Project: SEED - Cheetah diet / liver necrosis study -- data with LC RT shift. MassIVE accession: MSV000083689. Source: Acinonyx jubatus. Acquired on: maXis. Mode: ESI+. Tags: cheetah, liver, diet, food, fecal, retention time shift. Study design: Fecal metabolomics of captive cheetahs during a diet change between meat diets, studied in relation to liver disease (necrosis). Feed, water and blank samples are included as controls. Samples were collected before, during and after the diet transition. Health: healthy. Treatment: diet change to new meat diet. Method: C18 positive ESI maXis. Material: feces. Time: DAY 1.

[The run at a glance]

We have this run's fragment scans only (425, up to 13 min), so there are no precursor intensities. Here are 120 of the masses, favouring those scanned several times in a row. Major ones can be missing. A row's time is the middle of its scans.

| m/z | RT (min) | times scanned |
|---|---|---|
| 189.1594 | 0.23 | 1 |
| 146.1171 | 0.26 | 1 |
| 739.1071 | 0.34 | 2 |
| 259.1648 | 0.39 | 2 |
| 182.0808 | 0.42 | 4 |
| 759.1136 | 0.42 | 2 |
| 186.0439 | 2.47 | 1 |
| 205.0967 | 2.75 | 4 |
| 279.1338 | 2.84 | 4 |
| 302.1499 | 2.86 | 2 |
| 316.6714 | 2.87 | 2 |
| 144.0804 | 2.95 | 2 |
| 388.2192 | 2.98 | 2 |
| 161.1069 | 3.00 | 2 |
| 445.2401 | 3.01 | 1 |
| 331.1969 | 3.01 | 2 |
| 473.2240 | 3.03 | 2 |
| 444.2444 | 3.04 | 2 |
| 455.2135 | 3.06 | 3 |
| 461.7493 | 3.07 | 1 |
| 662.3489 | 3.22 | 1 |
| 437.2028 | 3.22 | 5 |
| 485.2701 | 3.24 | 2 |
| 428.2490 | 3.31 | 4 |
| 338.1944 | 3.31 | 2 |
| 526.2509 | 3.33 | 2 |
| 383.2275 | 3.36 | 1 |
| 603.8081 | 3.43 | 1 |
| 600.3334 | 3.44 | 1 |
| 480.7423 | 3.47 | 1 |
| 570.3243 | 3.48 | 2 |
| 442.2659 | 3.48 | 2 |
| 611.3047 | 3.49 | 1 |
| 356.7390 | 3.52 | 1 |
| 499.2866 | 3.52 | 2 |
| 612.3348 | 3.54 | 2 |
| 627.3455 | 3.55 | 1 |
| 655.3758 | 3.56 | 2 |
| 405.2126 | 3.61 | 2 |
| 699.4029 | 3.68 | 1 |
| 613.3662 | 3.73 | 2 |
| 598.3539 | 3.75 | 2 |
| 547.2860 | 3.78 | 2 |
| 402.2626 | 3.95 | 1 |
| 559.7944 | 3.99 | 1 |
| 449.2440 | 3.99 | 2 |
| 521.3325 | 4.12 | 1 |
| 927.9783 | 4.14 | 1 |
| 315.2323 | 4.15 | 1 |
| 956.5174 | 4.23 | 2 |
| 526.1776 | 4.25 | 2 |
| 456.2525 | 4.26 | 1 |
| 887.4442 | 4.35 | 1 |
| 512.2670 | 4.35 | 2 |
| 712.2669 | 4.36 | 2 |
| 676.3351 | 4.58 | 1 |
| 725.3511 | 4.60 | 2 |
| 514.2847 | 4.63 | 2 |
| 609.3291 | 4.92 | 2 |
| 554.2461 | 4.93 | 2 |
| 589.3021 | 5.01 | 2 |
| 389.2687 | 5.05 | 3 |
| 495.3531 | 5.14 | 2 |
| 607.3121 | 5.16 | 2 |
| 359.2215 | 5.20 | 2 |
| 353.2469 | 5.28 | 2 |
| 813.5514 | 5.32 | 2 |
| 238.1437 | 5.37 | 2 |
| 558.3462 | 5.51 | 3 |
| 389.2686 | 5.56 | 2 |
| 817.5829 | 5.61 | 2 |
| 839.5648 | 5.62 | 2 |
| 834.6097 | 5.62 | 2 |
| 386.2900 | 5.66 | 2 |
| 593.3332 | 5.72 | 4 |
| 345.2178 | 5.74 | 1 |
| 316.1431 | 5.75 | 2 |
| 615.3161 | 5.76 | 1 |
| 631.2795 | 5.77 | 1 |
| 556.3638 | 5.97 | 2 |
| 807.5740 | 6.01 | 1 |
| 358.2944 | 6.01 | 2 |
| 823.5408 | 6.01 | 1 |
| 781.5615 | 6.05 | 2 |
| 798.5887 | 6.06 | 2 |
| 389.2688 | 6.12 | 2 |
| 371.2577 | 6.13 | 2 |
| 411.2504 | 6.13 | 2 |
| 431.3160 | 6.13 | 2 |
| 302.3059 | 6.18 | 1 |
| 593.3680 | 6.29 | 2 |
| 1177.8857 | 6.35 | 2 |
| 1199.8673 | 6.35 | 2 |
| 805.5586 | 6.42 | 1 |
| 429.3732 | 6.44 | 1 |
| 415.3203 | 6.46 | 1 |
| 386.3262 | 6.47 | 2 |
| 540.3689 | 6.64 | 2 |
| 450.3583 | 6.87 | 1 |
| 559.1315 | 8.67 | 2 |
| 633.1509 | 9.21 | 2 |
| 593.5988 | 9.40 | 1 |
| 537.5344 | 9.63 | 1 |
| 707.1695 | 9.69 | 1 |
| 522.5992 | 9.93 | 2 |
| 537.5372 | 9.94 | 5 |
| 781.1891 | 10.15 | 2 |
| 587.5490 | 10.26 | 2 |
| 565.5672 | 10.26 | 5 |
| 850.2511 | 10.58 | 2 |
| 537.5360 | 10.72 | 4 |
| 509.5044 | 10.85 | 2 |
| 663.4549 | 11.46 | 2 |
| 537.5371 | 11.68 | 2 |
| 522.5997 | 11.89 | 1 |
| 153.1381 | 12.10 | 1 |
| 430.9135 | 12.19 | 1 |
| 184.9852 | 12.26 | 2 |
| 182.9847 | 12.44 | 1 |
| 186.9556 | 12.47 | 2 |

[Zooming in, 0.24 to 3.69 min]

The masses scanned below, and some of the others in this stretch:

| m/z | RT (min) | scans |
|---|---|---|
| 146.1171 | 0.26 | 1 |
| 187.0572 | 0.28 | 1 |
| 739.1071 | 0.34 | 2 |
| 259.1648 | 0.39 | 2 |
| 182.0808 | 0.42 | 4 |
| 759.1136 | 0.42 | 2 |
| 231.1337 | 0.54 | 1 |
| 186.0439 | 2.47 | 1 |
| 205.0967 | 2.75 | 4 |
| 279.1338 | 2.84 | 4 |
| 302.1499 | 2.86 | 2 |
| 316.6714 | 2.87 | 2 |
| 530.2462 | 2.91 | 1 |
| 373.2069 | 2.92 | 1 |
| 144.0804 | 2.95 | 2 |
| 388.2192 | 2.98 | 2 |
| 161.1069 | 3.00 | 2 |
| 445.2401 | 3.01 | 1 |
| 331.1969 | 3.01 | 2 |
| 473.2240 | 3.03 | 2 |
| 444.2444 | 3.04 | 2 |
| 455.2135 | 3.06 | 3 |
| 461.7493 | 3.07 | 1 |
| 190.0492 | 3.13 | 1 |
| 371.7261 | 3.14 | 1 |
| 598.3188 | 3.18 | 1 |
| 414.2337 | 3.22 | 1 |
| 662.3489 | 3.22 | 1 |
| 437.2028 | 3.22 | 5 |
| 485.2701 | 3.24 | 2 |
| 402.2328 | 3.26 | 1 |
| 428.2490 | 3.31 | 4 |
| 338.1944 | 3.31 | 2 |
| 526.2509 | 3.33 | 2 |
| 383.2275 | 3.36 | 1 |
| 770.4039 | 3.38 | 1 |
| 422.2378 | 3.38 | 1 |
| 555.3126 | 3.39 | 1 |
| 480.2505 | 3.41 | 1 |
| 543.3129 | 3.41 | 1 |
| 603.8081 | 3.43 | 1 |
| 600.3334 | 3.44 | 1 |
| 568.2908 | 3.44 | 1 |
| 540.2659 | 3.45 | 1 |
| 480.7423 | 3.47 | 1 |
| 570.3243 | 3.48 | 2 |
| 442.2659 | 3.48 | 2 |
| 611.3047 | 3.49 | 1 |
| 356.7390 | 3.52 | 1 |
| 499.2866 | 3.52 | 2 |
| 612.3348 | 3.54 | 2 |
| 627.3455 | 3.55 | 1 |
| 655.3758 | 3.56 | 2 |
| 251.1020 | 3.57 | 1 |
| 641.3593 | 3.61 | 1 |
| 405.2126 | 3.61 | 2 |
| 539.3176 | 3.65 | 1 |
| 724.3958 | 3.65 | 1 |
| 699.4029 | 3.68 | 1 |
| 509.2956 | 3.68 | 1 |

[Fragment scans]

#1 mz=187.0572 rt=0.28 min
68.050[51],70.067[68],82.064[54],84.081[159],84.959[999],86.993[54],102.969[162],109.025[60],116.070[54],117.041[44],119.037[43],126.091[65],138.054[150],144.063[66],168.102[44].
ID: By mass alone: 82.064 C5H8N+.

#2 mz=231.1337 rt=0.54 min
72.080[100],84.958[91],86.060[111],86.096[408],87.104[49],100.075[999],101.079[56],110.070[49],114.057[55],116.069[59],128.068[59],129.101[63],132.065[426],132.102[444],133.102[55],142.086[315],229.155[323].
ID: C10H19N2O4+; most likely C10H18N2O4 as [M+H]+. No structure assigned.
Peak formulas, by exact mass:
  142.086 C7H12NO2+ (loss of C3H7NO2)
  132.102 C6H14NO2+ (loss of C4H5NO2)
  132.065 C5H10NO3+ (loss of C5H9NO)
  100.075 C5H10NO+
  86.096 C5H12N+
  86.060 C4H8NO+
  72.080 C4H10N+

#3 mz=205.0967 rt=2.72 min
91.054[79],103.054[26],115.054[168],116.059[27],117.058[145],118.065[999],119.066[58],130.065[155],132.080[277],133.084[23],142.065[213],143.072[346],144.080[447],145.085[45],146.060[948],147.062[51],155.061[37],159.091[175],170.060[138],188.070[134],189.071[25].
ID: Tryptophan, C11H12N2O2, [M+H]+, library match (level 2). SMILES NC(Cc1c[nH]c2ccccc12)C(=O)O Stereochemistry is not determined.
Peak formulas, by exact mass:
  188.070 C11H10NO2+ (loss of NH3)
  170.060 C11H8NO+ (loss of H2O + NH3)
  159.091 C10H11N2+ tryptophan immonium
  146.060 C9H8NO+ (loss of C2H5NO)
  144.080 C10H10N+ (loss of CH3NO2)
  143.072 C10H9N+•
  142.065 C10H8N+ (loss of CH5NO2)
  132.080 C9H10N+ (*Cc1c[nH]c2ccccc12)
  130.065 C9H8N+ indolylmethyl (quinolinium)
  118.065 C8H8N+ (*c1c[nH]c2ccccc12)
  117.058 C8H7N+•
  115.054 C9H7+ (loss of C2H6N2O2)
  91.054 C7H7+

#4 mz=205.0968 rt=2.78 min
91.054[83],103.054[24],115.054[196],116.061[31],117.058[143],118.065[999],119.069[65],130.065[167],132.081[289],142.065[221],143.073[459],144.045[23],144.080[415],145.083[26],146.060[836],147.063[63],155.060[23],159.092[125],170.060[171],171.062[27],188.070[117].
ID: Putatively Tryptophan (C11H12N2O2, [M+H]+): NC(Cc1c[nH]c2ccccc12)C(=O)O.
Peak formulas, by exact mass:
  188.070 C11H10NO2+ (loss of NH3)
  170.060 C11H8NO+ (loss of H2O + NH3)
  159.092 C10H11N2+ tryptophan immonium
  146.060 C9H8NO+ (loss of C2H5NO)
  144.080 C10H10N+ (loss of CH3NO2)
  143.073 C10H9N+•
  142.065 C10H8N+ (loss of CH5NO2)
  132.081 C9H10N+ (*Cc1c[nH]c2ccccc12)
  130.065 C9H8N+ indolylmethyl (quinolinium)
  118.065 C8H8N+ (*c1c[nH]c2ccccc12)
  115.054 C9H7+ (loss of C2H6N2O2)
  91.054 C7H7+

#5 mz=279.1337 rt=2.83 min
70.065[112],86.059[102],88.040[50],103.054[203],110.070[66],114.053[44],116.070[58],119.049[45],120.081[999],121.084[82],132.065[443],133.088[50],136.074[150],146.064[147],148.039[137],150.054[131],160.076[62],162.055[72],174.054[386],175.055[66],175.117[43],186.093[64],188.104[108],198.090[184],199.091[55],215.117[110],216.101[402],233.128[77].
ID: C14H19N2O4+; most likely C14H18N2O4 as [M+H]+. No structure assigned.
Possible structures for C14H18N2O4 [M+H]+ (probability):
  NC(Cc1ccccc1)C(=O)N1CC(O)CC1C(=O)O: 0.10
  not listed: 0.90
Peak formulas, by exact mass:
  233.128 C13H17N2O2+ (loss of CH2O2)
  216.101 C13H14NO2+ (loss of CH5NO2)
  215.117 C13H15N2O+ (loss of CH2O2 + H2O)
  198.090 C13H12NO+
  174.054 C10H8NO2+
  162.055 C9H8NO2+
  150.054 C8H8NO2+
  148.039 C8H6NO2+
  132.065 C5H10NO3+
  120.081 C8H10N+
  119.049 C8H7O+
  116.070 C5H10NO2+
  103.054 C8H7+
  88.040 C3H6NO2+
  70.065 C4H8N+

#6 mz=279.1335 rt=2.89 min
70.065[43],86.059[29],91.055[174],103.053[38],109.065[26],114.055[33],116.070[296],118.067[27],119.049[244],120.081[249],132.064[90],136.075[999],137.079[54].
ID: C14H18N2O4, [M+H]+: tyrosyl-proline or an isomer (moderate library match). C(=O)(O)C1CCCN1C(=O)C(N)Cc1ccc(O)cc1.
Peak formulas, by exact mass:
  136.075 C8H10NO+
  119.049 C8H7O+
  116.070 C5H10NO2+
  114.055 C5H8NO2+
  91.055 C7H7+
  70.065 C4H8N+

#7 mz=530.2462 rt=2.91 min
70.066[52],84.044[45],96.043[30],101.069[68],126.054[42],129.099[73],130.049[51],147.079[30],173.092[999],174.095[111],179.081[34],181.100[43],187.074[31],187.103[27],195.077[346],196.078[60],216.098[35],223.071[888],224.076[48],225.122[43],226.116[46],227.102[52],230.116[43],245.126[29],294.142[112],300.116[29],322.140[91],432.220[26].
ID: By mass alone: 173.092 C7H13N2O3+, 130.049 C5H8NO3+.

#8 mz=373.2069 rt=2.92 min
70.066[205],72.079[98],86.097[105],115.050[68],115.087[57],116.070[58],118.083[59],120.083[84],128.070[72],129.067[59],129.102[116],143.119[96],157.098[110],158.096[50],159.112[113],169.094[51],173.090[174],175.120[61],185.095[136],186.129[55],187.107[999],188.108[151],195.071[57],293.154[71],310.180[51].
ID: Ion formula probably C16H29N4O6+. This scan alone may not settle the call.
Peak formulas, by exact mass:
  195.071 C4H11N4O5+
  187.107 C8H15N2O3+
  185.095 C13H13O+
  159.112 C7H15N2O2+
  158.096 C11H12N+
  129.102 C6H13N2O+
  128.070 C6H10NO2+
  116.070 C5H10NO2+
  115.087 C5H11N2O+
  115.050 C4H7N2O2+
  86.097 C5H12N+

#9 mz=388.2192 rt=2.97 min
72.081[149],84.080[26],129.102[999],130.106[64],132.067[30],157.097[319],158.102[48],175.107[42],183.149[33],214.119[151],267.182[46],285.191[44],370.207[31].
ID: C16H30N5O6+; most likely C16H29N5O6 as [M+H]+. No structure assigned.
Peak formulas, by exact mass:
  285.191 C13H25N4O3+
  267.182 C13H23N4O2+
  175.107 C7H15N2O3+
  157.097 C7H13N2O2+
  129.102 C6H13N2O+
  72.081 C4H10N+

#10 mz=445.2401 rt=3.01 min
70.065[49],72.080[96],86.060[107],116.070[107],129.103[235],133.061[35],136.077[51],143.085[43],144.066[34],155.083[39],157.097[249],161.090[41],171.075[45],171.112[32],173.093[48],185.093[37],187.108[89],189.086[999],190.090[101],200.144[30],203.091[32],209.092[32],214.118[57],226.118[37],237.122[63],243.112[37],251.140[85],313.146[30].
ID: By mass alone: 157.097 C7H13N2O2+, 129.103 C6H13N2O+, 116.070 C5H10NO2+, 86.060 C4H8NO+, 72.080 C4H10N+.

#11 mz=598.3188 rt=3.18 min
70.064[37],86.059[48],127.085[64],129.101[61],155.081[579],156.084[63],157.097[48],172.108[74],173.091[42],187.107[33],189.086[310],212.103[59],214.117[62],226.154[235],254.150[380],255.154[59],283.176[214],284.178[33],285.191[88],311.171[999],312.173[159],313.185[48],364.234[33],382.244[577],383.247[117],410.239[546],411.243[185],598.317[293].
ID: Ion formula probably C26H44N7O9+. This ion alone may not settle the call.
Peak formulas, by exact mass:
  598.317 C26H44N7O9+ precursor
  285.191 C13H25N4O3+
  283.176 C13H23N4O3+
  254.150 C12H20N3O3+
  226.154 C11H20N3O2+
  214.117 C9H16N3O3+
  212.103 C9H14N3O3+
  189.086 C7H13N2O4+
  173.091 C7H13N2O3+
  172.108 C7H14N3O2+
  157.097 C7H13N2O2+
  155.081 C7H11N2O2+
  86.059 C4H8NO+

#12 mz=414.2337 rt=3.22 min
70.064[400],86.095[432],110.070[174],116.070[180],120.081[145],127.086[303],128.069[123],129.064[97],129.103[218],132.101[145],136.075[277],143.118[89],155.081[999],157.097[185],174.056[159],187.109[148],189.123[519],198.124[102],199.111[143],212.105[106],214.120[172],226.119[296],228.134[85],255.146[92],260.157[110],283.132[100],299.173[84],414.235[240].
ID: By mass alone: 157.097 C7H13N2O2+, 155.081 C7H11N2O2+, 136.075 C8H10NO+, 127.086 C6H11N2O+, 120.081 C8H10N+, 116.070 C5H10NO2+, 70.064 C4H8N+.

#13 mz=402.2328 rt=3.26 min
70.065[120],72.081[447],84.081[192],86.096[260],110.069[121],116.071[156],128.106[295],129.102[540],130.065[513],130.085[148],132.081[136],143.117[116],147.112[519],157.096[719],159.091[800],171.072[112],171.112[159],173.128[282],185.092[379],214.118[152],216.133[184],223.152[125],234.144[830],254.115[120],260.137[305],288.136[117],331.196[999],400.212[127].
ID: Ion formula probably C17H32N5O6+. This scan alone may not settle the call.
Peak formulas, by exact mass:
  331.196 C14H27N4O5+ (loss of C3H5NO)
  234.144 C9H20N3O4+
  223.152 C10H23O5+
  216.133 C9H18N3O3+
  214.118 C9H16N3O3+
  185.092 C8H13N2O3+
  173.128 C8H17N2O2+
  171.112 C8H15N2O2+
  159.091 C10H11N2+
  157.096 C7H13N2O2+
  147.112 C6H15N2O2+
  143.117 C7H15N2O+
  132.081 C9H10N+
  130.085 C6H12NO2+
  130.065 C9H8N+
  129.102 C6H13N2O+
  128.106 C7H14NO+
  116.071 C5H10NO2+
  86.096 C5H12N+
  84.081 C5H10N+
  72.081 C4H10N+
  70.065 C4H8N+

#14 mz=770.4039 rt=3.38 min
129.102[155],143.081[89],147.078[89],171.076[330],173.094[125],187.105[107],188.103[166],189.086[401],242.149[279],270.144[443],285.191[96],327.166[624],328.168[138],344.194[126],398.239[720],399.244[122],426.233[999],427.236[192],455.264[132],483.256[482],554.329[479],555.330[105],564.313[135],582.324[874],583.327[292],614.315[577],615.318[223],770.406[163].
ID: By mass alone: 171.076 C7H11N2O3+, 143.081 C6H11N2O2+.

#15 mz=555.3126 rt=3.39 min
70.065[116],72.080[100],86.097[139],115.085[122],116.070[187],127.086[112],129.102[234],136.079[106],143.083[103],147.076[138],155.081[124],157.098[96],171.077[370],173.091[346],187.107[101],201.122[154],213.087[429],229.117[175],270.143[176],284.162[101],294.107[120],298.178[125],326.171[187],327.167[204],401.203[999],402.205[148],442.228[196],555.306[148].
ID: Ion formula probably C25H43N6O8+. This ion alone may not settle the call.
Peak formulas, by exact mass:
  555.306 C25H43N6O8+ precursor
  442.228 C19H32N5O7+
  401.203 C17H29N4O7+
  326.171 C15H24N3O5+
  294.107 C13H16N3O5+
  229.117 C10H17N2O4+
  201.122 C9H17N2O3+
  187.107 C8H15N2O3+
  173.091 C7H13N2O3+
  171.077 C7H11N2O3+
  155.081 C7H11N2O2+
  147.076 C5H11N2O3+
  129.102 C6H13N2O+
  127.086 C6H11N2O+
  116.070 C5H10NO2+
  86.097 C5H12N+
  72.080 C4H10N+
  70.065 C4H8N+

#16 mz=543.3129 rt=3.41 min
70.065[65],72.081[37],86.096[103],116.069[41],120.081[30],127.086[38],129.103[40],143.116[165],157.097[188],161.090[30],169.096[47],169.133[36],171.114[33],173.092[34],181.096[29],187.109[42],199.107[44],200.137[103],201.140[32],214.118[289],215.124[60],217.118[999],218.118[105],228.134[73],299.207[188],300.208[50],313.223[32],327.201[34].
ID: C24H43N6O8+; most likely C24H42N6O8 as [M+H]+. No structure assigned.
Peak formulas, by exact mass:
  299.207 C14H27N4O3+
  228.134 C10H18N3O3+
  214.118 C9H16N3O3+
  199.107 C9H15N2O3+
  157.097 C7H13N2O2+
  86.096 C5H12N+
  70.065 C4H8N+

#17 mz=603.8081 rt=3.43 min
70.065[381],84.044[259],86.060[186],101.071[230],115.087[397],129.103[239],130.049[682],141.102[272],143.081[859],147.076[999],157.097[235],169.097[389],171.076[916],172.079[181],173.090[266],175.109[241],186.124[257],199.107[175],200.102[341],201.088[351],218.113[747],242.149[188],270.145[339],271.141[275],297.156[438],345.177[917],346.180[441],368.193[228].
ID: By mass alone: 171.076 C7H11N2O3+, 157.097 C7H13N2O2+, 147.076 C5H11N2O3+, 143.081 C6H11N2O2+, 141.102 C7H13N2O+, 130.049 C5H8NO3+, 115.087 C5H11N2O+, 101.071 C4H9N2O+, 86.060 C4H8NO+, 84.044 C4H6NO+, 70.065 C4H8N+.

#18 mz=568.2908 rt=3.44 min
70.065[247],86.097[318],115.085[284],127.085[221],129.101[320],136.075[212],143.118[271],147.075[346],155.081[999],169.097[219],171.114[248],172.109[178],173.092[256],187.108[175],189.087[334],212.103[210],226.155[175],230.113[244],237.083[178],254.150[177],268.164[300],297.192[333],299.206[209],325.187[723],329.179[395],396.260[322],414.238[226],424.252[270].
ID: By mass alone: 173.092 C7H13N2O3+, 169.097 C8H13N2O2+, 70.065 C4H8N+.

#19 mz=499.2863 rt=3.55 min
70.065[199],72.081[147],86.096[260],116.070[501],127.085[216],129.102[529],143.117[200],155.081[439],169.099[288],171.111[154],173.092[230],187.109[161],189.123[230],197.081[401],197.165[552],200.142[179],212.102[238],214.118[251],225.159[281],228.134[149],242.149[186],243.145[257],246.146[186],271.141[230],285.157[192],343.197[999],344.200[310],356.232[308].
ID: C22H39N6O7+; most likely C22H38N6O7 as [M+H]+. No structure assigned. Likely class: Polypeptides. This scan alone may not settle the call.
Peak formulas, by exact mass:
  356.232 C21H30N3O2+
  343.197 C15H27N4O5+
  285.157 C14H23NO5+•
  243.145 C10H19N4O3+
  242.149 C11H20N3O3+
  228.134 C10H18N3O3+
  225.159 C12H21N2O2+
  214.118 C9H16N3O3+
  212.102 C9H14N3O3+
  200.142 C14H18N+
  189.123 C8H17N2O3+
  173.092 C7H13N2O3+
  155.081 C7H11N2O2+
  143.117 C7H15N2O+
  129.102 C6H13N2O+
  127.085 C6H11N2O+
  116.070 C5H10NO2+
  86.096 C5H12N+
  72.081 C4H10N+
  70.065 C4H8N+

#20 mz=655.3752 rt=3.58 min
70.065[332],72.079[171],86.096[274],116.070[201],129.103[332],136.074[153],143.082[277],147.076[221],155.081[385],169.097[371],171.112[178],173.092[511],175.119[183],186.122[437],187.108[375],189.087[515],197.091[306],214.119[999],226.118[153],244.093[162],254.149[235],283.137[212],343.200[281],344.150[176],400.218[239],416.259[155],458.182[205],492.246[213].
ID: By mass alone: 169.097 C8H13N2O2+, 147.076 C5H11N2O3+, 116.070 C5H10NO2+, 86.096 C5H12N+, 70.065 C4H8N+.

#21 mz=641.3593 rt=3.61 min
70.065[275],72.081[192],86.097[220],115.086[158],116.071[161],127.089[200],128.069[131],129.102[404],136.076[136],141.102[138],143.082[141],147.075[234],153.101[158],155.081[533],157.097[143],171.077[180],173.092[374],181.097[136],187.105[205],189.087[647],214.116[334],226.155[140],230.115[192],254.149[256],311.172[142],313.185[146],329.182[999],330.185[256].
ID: By mass alone: 173.092 C7H13N2O3+, 157.097 C7H13N2O2+, 155.081 C7H11N2O2+, 147.075 C5H11N2O3+, 136.076 C8H10NO+, 129.102 C6H13N2O+, 116.071 C5H10NO2+, 115.086 C5H11N2O+, 86.097 C5H12N+, 72.081 C4H10N+, 70.065 C4H8N+.

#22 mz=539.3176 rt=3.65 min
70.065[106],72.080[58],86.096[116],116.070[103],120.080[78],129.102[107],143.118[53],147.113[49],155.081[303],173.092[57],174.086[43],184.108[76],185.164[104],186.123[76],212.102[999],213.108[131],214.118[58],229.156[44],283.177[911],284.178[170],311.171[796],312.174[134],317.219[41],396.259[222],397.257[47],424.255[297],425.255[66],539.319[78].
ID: Ion formula probably C25H43N6O7+.
Peak formulas, by exact mass:
  539.319 C25H43N6O7+ precursor
  425.255 C24H33N4O3+
  424.255 C20H34N5O5+
  396.259 C19H34N5O4+
  311.171 C14H23N4O4+
  214.118 C9H16N3O3+
  212.102 C9H14N3O3+
  186.123 C8H16N3O2+
  185.164 C10H21N2O+
  184.108 C8H14N3O2+
  174.086 C6H12N3O3+
  173.092 C7H13N2O3+
  155.081 C7H11N2O2+
  147.113 C6H15N2O2+
  143.118 C7H15N2O+
  129.102 C6H13N2O+
  120.080 C8H10N+
  116.070 C5H10NO2+
  86.096 C5H12N+
  72.080 C4H10N+
  70.065 C4H8N+

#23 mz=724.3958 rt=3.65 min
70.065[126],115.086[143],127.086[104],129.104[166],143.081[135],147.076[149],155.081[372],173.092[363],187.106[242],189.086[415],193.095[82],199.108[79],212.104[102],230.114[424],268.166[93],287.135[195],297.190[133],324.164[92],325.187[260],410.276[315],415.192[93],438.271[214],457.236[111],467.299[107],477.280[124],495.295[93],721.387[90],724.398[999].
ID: Tentative formulas, best first: C43H54N3O7+ 0.10. By mass alone: 173.092 C7H13N2O3+, 147.076 C5H11N2O3+, 143.081 C6H11N2O2+, 115.086 C5H11N2O+, 70.065 C4H8N+.

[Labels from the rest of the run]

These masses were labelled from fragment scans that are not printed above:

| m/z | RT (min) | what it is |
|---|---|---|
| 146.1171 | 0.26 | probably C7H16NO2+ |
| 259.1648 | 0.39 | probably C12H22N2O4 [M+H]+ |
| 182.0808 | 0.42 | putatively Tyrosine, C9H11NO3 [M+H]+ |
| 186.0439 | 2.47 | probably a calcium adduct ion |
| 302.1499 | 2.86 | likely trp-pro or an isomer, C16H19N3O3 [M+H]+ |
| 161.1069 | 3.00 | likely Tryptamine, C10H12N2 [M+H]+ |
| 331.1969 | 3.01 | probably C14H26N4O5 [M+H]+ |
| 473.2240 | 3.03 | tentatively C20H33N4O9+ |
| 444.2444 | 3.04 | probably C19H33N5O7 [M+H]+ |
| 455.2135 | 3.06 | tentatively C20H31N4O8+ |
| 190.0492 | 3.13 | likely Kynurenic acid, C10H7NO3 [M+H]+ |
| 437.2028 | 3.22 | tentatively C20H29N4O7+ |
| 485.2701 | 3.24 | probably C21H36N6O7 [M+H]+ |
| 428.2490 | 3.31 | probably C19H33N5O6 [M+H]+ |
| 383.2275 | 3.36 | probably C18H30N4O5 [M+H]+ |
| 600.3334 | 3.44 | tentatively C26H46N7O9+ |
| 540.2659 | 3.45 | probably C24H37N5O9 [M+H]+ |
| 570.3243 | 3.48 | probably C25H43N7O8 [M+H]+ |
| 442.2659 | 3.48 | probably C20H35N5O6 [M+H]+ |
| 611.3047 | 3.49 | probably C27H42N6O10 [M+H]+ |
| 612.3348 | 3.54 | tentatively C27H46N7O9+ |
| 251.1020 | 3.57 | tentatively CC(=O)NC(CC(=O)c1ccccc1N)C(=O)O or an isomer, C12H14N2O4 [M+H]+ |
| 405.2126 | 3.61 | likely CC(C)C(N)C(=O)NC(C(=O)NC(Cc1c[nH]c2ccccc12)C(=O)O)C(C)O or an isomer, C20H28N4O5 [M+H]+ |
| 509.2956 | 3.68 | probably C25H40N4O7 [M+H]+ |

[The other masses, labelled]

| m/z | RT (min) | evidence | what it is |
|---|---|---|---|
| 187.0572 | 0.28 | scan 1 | unknown |
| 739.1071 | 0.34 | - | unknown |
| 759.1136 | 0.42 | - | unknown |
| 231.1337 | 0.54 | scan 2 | probably C10H18N2O4 [M+H]+ |
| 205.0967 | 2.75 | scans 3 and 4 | putatively Tryptophan, C11H12N2O2 [M+H]+ |
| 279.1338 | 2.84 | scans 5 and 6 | tentatively tyrosyl-proline or an isomer, C14H18N2O4 [M+H]+ |
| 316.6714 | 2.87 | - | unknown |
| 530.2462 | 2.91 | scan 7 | unknown |
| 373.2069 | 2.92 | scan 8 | tentatively C16H29N4O6+ |
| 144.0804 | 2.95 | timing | probably [M+H-NH3]+ of the molecule that gives 161.1069 (likely Tryptamine) |
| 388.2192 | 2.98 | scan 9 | probably C16H29N5O6 [M+H]+ |
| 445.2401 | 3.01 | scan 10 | unknown |
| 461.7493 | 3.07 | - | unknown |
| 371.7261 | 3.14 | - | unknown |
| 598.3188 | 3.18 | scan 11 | tentatively C26H44N7O9+ |
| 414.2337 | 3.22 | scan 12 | unknown |
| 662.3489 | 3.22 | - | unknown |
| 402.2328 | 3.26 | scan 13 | tentatively C17H32N5O6+ |
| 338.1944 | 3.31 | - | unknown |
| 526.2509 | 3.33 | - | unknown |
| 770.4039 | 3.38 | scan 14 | unknown |
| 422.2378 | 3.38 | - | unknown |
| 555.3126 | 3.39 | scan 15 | tentatively C25H43N6O8+ |
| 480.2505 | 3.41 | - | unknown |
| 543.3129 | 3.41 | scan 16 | probably C24H42N6O8 [M+H]+ |
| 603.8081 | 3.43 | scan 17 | unknown |
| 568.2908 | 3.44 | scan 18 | unknown |
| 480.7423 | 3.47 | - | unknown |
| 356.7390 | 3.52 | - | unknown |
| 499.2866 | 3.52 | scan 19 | probably C22H38N6O7 [M+H]+ |
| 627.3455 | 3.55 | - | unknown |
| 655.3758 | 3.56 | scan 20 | unknown |
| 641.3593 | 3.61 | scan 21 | unknown |
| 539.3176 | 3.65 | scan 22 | tentatively C25H43N6O7+ |
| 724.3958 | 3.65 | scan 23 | unknown |
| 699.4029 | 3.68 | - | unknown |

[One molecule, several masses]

- At 3.00 min, 2 masses probably come from one molecule, likely Tryptamine (C10H12N2): 161.1069 [M+H]+ and 144.0804 [M+H-NH3]+.